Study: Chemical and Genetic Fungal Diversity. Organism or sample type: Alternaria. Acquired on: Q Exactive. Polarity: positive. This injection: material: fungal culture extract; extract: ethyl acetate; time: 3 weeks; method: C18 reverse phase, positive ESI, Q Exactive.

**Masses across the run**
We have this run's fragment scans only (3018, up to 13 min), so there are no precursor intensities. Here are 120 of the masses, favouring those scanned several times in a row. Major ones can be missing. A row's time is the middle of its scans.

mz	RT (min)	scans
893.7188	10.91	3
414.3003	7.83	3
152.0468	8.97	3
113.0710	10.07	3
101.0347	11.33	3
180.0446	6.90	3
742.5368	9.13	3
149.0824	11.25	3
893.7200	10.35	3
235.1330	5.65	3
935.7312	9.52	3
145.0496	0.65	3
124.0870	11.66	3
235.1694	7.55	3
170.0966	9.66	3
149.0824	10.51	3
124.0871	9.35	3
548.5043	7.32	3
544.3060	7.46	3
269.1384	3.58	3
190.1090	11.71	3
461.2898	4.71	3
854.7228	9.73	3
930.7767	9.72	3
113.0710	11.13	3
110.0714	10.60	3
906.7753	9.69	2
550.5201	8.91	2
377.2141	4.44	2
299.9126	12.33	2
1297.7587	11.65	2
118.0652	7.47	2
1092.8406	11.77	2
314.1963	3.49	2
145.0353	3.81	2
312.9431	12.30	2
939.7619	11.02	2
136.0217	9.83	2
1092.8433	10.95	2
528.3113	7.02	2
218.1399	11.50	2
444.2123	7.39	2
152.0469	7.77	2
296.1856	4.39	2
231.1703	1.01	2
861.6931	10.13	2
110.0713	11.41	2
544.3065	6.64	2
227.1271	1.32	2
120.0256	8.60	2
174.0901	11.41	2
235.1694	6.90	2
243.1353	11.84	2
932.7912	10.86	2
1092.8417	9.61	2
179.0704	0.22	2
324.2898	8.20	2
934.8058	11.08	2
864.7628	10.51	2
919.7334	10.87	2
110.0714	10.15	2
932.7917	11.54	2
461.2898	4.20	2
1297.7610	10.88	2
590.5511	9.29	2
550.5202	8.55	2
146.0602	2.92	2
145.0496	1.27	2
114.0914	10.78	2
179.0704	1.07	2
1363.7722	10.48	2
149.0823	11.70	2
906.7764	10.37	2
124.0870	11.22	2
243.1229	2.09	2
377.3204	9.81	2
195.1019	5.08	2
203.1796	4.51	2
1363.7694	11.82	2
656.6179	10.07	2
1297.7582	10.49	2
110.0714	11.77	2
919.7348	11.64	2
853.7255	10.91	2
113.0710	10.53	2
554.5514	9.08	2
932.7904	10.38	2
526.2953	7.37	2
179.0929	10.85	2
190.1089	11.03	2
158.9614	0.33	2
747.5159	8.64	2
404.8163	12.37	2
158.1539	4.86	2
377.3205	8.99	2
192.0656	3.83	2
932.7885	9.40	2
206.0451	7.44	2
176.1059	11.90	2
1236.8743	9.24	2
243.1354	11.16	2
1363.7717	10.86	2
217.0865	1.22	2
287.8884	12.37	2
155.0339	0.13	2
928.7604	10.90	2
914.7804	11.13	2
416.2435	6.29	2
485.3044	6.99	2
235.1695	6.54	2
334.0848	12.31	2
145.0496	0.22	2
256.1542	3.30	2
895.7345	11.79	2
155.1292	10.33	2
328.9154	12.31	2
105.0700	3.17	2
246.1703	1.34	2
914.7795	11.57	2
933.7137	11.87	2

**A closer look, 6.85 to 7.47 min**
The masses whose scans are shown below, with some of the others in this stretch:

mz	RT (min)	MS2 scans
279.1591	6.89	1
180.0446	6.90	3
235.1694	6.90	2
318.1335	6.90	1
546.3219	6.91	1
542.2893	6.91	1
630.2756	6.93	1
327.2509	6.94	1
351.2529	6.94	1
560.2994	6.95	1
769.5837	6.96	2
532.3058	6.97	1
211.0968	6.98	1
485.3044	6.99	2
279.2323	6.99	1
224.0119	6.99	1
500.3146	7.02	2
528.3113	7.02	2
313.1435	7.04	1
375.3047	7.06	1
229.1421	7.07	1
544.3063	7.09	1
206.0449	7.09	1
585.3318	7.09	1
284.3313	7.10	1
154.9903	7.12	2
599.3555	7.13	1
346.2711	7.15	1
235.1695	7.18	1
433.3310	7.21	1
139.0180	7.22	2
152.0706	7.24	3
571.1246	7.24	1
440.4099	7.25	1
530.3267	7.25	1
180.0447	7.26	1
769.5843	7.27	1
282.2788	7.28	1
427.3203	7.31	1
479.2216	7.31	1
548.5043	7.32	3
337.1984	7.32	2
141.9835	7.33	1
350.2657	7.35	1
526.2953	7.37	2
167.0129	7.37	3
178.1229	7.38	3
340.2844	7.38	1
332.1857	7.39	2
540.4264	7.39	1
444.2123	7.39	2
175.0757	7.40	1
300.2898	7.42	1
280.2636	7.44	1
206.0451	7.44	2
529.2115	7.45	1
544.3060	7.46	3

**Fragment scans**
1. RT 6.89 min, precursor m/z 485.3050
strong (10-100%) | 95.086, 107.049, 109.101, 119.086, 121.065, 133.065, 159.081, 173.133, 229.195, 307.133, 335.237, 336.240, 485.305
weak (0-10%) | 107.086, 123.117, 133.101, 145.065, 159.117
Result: Ranked ion formulas (unconfirmed): C33H41O3+, score 0.88; C25H45N2O5S+, score 0.12. Assuming C33H41O3+: assigned ions: 335.237 C24H31O+, 307.133 C20H19O3+, 229.195 C17H25+, 173.133 C13H17+, 159.117 C12H15+, 159.081 C11H11O+, 145.065 C10H9O+, 133.101 C10H13+, 133.065 C9H9O+, 123.117 C9H15+, 121.065 C8H9O+, 119.086 C9H11+, 109.101 C8H13+, 107.086 C8H11+, 107.049 C7H7O+, 95.086 C7H11+. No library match.

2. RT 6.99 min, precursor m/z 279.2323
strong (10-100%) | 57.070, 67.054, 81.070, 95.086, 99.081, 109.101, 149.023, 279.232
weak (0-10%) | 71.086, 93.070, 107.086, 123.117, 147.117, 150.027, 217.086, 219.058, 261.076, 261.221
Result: The ion is C18H31O2+.

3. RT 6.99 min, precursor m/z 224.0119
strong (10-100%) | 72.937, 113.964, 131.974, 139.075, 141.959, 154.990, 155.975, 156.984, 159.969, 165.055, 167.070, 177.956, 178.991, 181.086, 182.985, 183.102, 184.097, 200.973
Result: Likely iron adduct ion: FeC7H10N3O2+. Estimated probability 0.90.

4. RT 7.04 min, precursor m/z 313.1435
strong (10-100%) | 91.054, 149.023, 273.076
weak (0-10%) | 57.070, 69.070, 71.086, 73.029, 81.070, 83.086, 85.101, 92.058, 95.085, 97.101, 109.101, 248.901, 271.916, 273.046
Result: Likely Benzyl butyl phthalate, CCCCOC(=O)c1ccccc1C(=O)OCc1ccccc1 or a close isomer (C19H20O4, [M+H]+). Estimated probability 0.79. Likely class: Benzene and substituted derivatives.
Annotated peaks: 57.070 C4H9+ | 71.086 C5H11+ | 91.054 C7H7+ | 95.085 C7H11+ | 149.023 C8H5O3+ loss of C11H16O
Chance of each structure for C19H20O4 [M+H]+: Benzyl butyl phthalate, CCCCOC(=O)c1ccccc1C(=O)OCc1ccccc1, p=0.23 | something else, p=0.77

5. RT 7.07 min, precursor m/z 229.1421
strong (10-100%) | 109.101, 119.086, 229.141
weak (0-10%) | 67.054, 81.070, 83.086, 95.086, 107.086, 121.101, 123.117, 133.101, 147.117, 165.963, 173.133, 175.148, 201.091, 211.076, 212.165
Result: Fragments with one fitting formula: 123.117 C9H15+, 121.101 C9H13+, 109.101 C8H13+, 107.086 C8H11+, 95.086 C7H11+, 83.086 C6H11+, 81.070 C6H9+, 67.054 C5H7+. No confident formula. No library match.

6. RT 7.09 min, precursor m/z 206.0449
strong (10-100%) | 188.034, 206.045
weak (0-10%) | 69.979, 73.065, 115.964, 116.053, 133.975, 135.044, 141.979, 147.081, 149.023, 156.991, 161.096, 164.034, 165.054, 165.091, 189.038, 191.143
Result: Best ion formula, uncertain: C10H8NO4+. Estimated probability 0.80.
Annotated peaks: 149.023 C8H5O3+ loss of C2H3NO | 164.034 C8H6NO3+ loss of C2H2O | 188.034 C10H6NO3+ loss of H2O | 206.045 C10H8NO4+ (precursor)

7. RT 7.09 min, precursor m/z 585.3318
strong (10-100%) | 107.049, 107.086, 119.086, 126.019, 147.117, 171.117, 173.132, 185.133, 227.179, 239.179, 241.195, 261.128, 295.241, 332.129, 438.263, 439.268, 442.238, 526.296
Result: The ion is C36H45N2O5+. Another ion of the same compound would help confirm this. Estimated probability 0.91.
Annotated peaks: 107.049 C7H7O+ | 107.086 C8H11+ | 119.086 C9H11+ | 126.019 C5H4NO3+ | 147.117 C11H15+ | 171.117 C13H15+ | 173.132 C13H17+ | 185.133 C14H17+ | 227.179 C17H23+ | 239.179 C18H23+ | 241.195 C18H25+ | 261.128 C19H17O+ | 332.129 C21H18NO3+ | 438.263 C27H36NO4+ loss of C9H9NO | 442.238 C29H32NO3+ loss of C7H13NO2 | 526.296 C34H40NO4+ loss of C2H5NO

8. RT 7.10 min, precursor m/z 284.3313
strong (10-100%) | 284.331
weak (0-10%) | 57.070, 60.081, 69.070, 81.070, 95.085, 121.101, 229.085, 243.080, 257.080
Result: Best ion formula, uncertain: C19H42N+.

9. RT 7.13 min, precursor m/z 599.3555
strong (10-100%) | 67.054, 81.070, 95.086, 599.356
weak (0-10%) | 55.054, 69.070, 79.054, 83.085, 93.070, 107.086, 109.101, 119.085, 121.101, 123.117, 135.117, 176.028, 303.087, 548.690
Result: Ion C33H52NaO8+, likely [M+Na]+ of C33H52O8; structure open. Estimated probability 0.87. Likely class: Benzene and substituted derivatives. Another ion of the same compound would help confirm this.
Annotated peaks: 55.054 C4H7+ | 67.054 C5H7+ | 69.070 C5H9+ | 79.054 C6H7+ | 81.070 C6H9+ | 83.085 C6H11+ | 93.070 C7H9+ | 95.086 C7H11+ | 107.086 C8H11+ | 109.101 C8H13+ | 119.085 C9H11+ | 121.101 C9H13+ | 123.117 C9H15+ | 135.117 C10H15+ | 303.087 C16H15O6+ | 599.356 C33H52NaO8+ (precursor)

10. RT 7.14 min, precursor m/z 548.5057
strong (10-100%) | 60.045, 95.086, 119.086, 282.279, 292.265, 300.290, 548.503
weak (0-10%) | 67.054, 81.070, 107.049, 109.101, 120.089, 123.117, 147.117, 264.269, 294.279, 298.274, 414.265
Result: Ion C35H66NO3+, likely [M+H-H2O]+ of C35H67NO4; structure open. Estimated probability 0.80.
Annotated peaks: 60.045 C2H6NO+ | 67.054 C5H7+ | 81.070 C6H9+ | 95.086 C7H11+ | 107.049 C7H7O+ | 109.101 C8H13+ | 119.086 C9H11+ | 123.117 C9H15+ | 282.279 C18H36NO+ | 294.279 C19H36NO+ | 298.274 C18H36NO2+ | 300.290 C18H38NO2+ | 548.503 C35H66NO3+ (precursor)

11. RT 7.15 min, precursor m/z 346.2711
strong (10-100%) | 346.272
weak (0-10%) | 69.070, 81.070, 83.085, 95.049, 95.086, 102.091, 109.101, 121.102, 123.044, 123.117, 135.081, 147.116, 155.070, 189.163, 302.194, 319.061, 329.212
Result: Best ion formula, uncertain: C20H37NNaO2+. Estimated probability 0.90. Likely class: Organonitrogen compounds. Another ion of the same compound would help confirm this.
Annotated peaks: 69.070 C5H9+ | 81.070 C6H9+ | 83.085 C6H11+ | 95.049 C6H7O+ | 95.086 C7H11+ | 102.091 C5H12NO+ | 109.101 C8H13+ | 121.102 C9H13+ | 123.044 C7H7O2+ | 123.117 C9H15+ | 135.081 C9H11O+ | 147.116 C11H15+ | 189.163 C14H21+ | 346.272 C20H37NNaO2+ (precursor)

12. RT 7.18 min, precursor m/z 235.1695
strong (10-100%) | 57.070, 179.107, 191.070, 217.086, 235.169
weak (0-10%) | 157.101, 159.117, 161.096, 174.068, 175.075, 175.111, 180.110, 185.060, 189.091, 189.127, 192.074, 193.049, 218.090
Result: Ion C15H23O2+, likely [M+H]+ of C15H22O2; structure open.

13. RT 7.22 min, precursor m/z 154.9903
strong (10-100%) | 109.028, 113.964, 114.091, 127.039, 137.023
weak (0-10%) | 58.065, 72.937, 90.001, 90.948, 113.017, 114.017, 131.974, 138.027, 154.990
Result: Likely iron adduct ion: FeC4H7N2O+. A better scan would help confirm this. Estimated probability 0.91.

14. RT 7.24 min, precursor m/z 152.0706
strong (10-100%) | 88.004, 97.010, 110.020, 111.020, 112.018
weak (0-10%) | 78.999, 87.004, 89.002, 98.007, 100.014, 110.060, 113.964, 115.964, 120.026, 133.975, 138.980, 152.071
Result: Best ion formula, uncertain: C8H10NO2+. Much of the strong signal is not assigned to this ion.

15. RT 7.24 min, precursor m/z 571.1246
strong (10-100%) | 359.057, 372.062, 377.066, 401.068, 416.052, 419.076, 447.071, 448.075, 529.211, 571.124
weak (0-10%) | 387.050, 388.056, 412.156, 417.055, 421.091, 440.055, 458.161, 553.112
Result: Ranked ion formulas (unconfirmed): C29H25ClN2NaO7+, score 0.18. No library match.

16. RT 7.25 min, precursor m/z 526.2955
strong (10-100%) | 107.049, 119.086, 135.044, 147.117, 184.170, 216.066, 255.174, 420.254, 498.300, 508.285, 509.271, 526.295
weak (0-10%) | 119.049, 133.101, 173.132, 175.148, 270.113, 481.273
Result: The ion is C34H40NO4+. Estimated probability 0.97.
Annotated peaks: 107.049 C7H7O+ | 119.049 C8H7O+ | 119.086 C9H11+ | 133.101 C10H13+ | 135.044 C8H7O2+ | 147.117 C11H15+ | 173.132 C13H17+ | 175.148 C13H19+ | 184.170 C11H22NO+ | 216.066 C12H10NO3+ | 255.174 C18H23O+ | 270.113 C16H16NO3+ | 420.254 C27H34NO3+ loss of C7H6O | 481.273 C33H37O3+ loss of CH3NO | 498.300 C33H40NO3+ loss of CO | 508.285 C34H38NO3+ loss of H2O | 509.271 C34H37O4+ loss of NH3 | 526.295 C34H40NO4+ (precursor)

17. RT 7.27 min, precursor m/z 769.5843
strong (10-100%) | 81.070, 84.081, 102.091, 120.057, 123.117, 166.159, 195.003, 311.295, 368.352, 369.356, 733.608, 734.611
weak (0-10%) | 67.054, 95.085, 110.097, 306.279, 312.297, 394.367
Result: Precursor loses HCl to 733.608. Fragments with one fitting formula: 166.159 C11H20N+, 123.117 C9H15+, 110.097 C7H12N+, 102.091 C5H12NO+, 95.085 C7H11+, 84.081 C5H10N+, 81.070 C6H9+, 67.054 C5H7+. No confident formula. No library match.

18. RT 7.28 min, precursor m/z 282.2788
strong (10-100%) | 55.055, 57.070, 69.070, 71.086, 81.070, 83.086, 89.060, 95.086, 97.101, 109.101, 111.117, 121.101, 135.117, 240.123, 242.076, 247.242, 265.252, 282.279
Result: The ion is C18H36NO+. Estimated probability 0.99. Likely class: Fatty Acyls.
Annotated peaks: 55.055 C4H7+ | 57.070 C4H9+ | 69.070 C5H9+ | 71.086 C5H11+ | 81.070 C6H9+ | 83.086 C6H11+ loss of C12H25NO | 95.086 C7H11+ loss of C11H25NO | 97.101 C7H13+ loss of C11H23NO | 109.101 C8H13+ loss of C10H23NO | 111.117 C8H15+ loss of C10H21NO | 121.101 C9H13+ | 135.117 C10H15+ | 247.242 C18H31+ loss of H2O + NH3 | 265.252 C18H33O+ loss of NH3 | 282.279 C18H36NO+ (precursor)

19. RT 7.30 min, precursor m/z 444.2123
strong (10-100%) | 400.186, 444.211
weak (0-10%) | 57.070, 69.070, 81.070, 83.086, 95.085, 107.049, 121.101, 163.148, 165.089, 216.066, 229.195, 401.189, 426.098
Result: Fragments with one fitting formula: 69.070 C5H9+, 57.070 C4H9+. No confident formula. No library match.

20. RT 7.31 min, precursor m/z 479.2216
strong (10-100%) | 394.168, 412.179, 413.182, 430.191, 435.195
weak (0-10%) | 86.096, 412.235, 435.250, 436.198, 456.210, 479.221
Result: Fragments with one fitting formula: 86.096 C5H12N+. Ranked ion formulas (unconfirmed): C24H35N2O6S+, score 0.16. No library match.

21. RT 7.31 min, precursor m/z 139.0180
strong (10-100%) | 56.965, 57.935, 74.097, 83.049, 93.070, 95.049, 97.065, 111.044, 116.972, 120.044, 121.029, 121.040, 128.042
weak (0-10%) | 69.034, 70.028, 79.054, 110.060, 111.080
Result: No confident formula. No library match.

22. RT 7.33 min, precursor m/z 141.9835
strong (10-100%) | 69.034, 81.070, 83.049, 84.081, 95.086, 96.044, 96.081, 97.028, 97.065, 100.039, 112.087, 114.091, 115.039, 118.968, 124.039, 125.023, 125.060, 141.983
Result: No confident formula. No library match.

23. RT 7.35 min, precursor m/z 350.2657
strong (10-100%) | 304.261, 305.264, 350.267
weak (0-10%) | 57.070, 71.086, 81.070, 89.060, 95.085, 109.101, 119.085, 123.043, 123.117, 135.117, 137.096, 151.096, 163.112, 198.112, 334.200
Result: Precursor loses CH2O2 to 304.261. Fragments with one fitting formula: 137.096 C9H13O+, 123.117 C9H15+, 119.085 C9H11+, 95.085 C7H11+, 89.060 C4H9O2+, 81.070 C6H9+, 71.086 C5H11+, 57.070 C4H9+. No confident formula. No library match.

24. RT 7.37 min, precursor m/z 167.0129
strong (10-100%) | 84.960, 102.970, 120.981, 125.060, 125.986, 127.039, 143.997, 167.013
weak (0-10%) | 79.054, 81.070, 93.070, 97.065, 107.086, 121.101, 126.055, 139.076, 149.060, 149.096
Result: Reads as inorganic or metal-containing ion. Estimated probability 0.80.

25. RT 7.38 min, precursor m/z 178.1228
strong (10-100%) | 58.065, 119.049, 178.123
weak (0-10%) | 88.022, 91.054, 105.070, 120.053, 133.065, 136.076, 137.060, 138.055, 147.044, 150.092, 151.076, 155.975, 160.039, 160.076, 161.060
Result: Ion C11H16NO+, likely [M+H]+ of C11H15NO; structure open. Estimated probability 0.82.
Annotated peaks: 58.065 C3H8N+ loss of C8H8O | 91.054 C7H7+ loss of C4H9NO | 105.070 C8H9+ loss of C3H7NO | 119.049 C8H7O+ loss of C3H9N | 133.065 C9H9O+ loss of C2H7N | 136.076 C8H10NO+ loss of C3H6 | 150.092 C9H12NO+ loss of C2H4 | 178.123 C11H16NO+ (precursor)

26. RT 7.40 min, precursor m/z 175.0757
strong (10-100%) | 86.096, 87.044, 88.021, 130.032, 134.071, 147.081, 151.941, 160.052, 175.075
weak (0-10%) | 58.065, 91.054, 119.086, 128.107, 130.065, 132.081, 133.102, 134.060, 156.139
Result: Precursor loses CO to 147.081. Fragments with one fitting formula: 134.071 C7H8N3+, 130.065 C9H8N+, 128.107 C7H14NO+, 119.086 C9H11+, 91.054 C7H7+, 86.096 C5H12N+, 58.065 C3H8N+. No confident formula. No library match.

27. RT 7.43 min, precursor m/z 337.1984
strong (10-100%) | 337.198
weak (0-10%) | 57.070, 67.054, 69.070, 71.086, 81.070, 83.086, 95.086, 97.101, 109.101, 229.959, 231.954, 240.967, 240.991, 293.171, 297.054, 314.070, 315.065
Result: Fragments with one fitting formula: 109.101 C8H13+, 97.101 C7H13+, 95.086 C7H11+, 83.086 C6H11+, 81.070 C6H9+, 71.086 C5H11+, 69.070 C5H9+, 67.054 C5H7+, 57.070 C4H9+. No confident formula. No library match.

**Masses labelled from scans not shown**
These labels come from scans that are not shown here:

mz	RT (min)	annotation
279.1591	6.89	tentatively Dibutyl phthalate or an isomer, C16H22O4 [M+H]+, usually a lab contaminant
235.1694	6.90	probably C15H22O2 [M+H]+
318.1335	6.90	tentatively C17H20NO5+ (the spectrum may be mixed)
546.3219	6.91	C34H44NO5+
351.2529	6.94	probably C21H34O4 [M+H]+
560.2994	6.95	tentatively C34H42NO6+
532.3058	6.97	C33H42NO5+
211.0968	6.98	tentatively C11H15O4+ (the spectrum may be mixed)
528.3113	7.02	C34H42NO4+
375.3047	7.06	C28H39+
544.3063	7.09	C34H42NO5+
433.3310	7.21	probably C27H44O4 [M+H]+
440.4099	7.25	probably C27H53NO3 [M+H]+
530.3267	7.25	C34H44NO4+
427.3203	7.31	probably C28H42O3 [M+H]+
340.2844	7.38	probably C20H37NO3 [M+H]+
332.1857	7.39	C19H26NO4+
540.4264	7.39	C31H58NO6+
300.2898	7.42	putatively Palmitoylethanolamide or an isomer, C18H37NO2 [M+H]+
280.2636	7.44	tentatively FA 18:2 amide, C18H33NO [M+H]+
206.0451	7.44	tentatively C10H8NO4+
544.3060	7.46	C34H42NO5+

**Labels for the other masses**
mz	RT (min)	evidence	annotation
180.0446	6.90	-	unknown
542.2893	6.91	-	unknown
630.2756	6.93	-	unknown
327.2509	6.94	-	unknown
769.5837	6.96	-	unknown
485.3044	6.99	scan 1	unknown
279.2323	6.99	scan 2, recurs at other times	probably C18H31O2+ (perhaps background, or a peak's tail)
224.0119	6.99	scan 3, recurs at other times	probably an iron adduct ion (perhaps background, or a peak's tail)
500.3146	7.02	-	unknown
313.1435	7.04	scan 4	likely Benzyl butyl phthalate or an isomer, C19H20O4 [M+H]+, usually a lab contaminant
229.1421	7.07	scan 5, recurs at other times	unknown (perhaps background, or a peak's tail)
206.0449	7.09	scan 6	tentatively C10H8NO4+
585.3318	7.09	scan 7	probably C36H45N2O5+
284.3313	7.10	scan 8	tentatively C19H42N+
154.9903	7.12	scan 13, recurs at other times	probably an iron adduct ion (perhaps background, or a peak's tail)
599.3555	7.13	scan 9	probably C33H52O8 [M+Na]+
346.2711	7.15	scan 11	tentatively C20H37NNaO2+
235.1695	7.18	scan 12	probably C15H22O2 [M+H]+
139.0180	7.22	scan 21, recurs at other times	unknown (perhaps background, or a peak's tail)
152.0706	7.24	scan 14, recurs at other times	tentatively C8H10NO2+ (the spectrum may be mixed) (perhaps background, or a peak's tail)
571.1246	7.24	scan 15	unknown
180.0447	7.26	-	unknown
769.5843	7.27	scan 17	unknown
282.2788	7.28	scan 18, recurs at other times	C18H36NO+ (perhaps background, or a peak's tail)
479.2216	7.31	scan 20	unknown
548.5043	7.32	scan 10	probably C35H67NO4 [M+H-H2O]+
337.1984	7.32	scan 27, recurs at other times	unknown (perhaps background, or a peak's tail)
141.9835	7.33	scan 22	unknown
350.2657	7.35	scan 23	unknown
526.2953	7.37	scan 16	C34H40NO4+
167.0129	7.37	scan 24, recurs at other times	probably an inorganic or metal-containing ion (perhaps background, or a peak's tail)
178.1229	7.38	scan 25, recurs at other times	probably C11H15NO [M+H]+ (perhaps background, or a peak's tail)
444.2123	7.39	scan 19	unknown
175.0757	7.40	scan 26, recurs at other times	unknown (perhaps background, or a peak's tail)
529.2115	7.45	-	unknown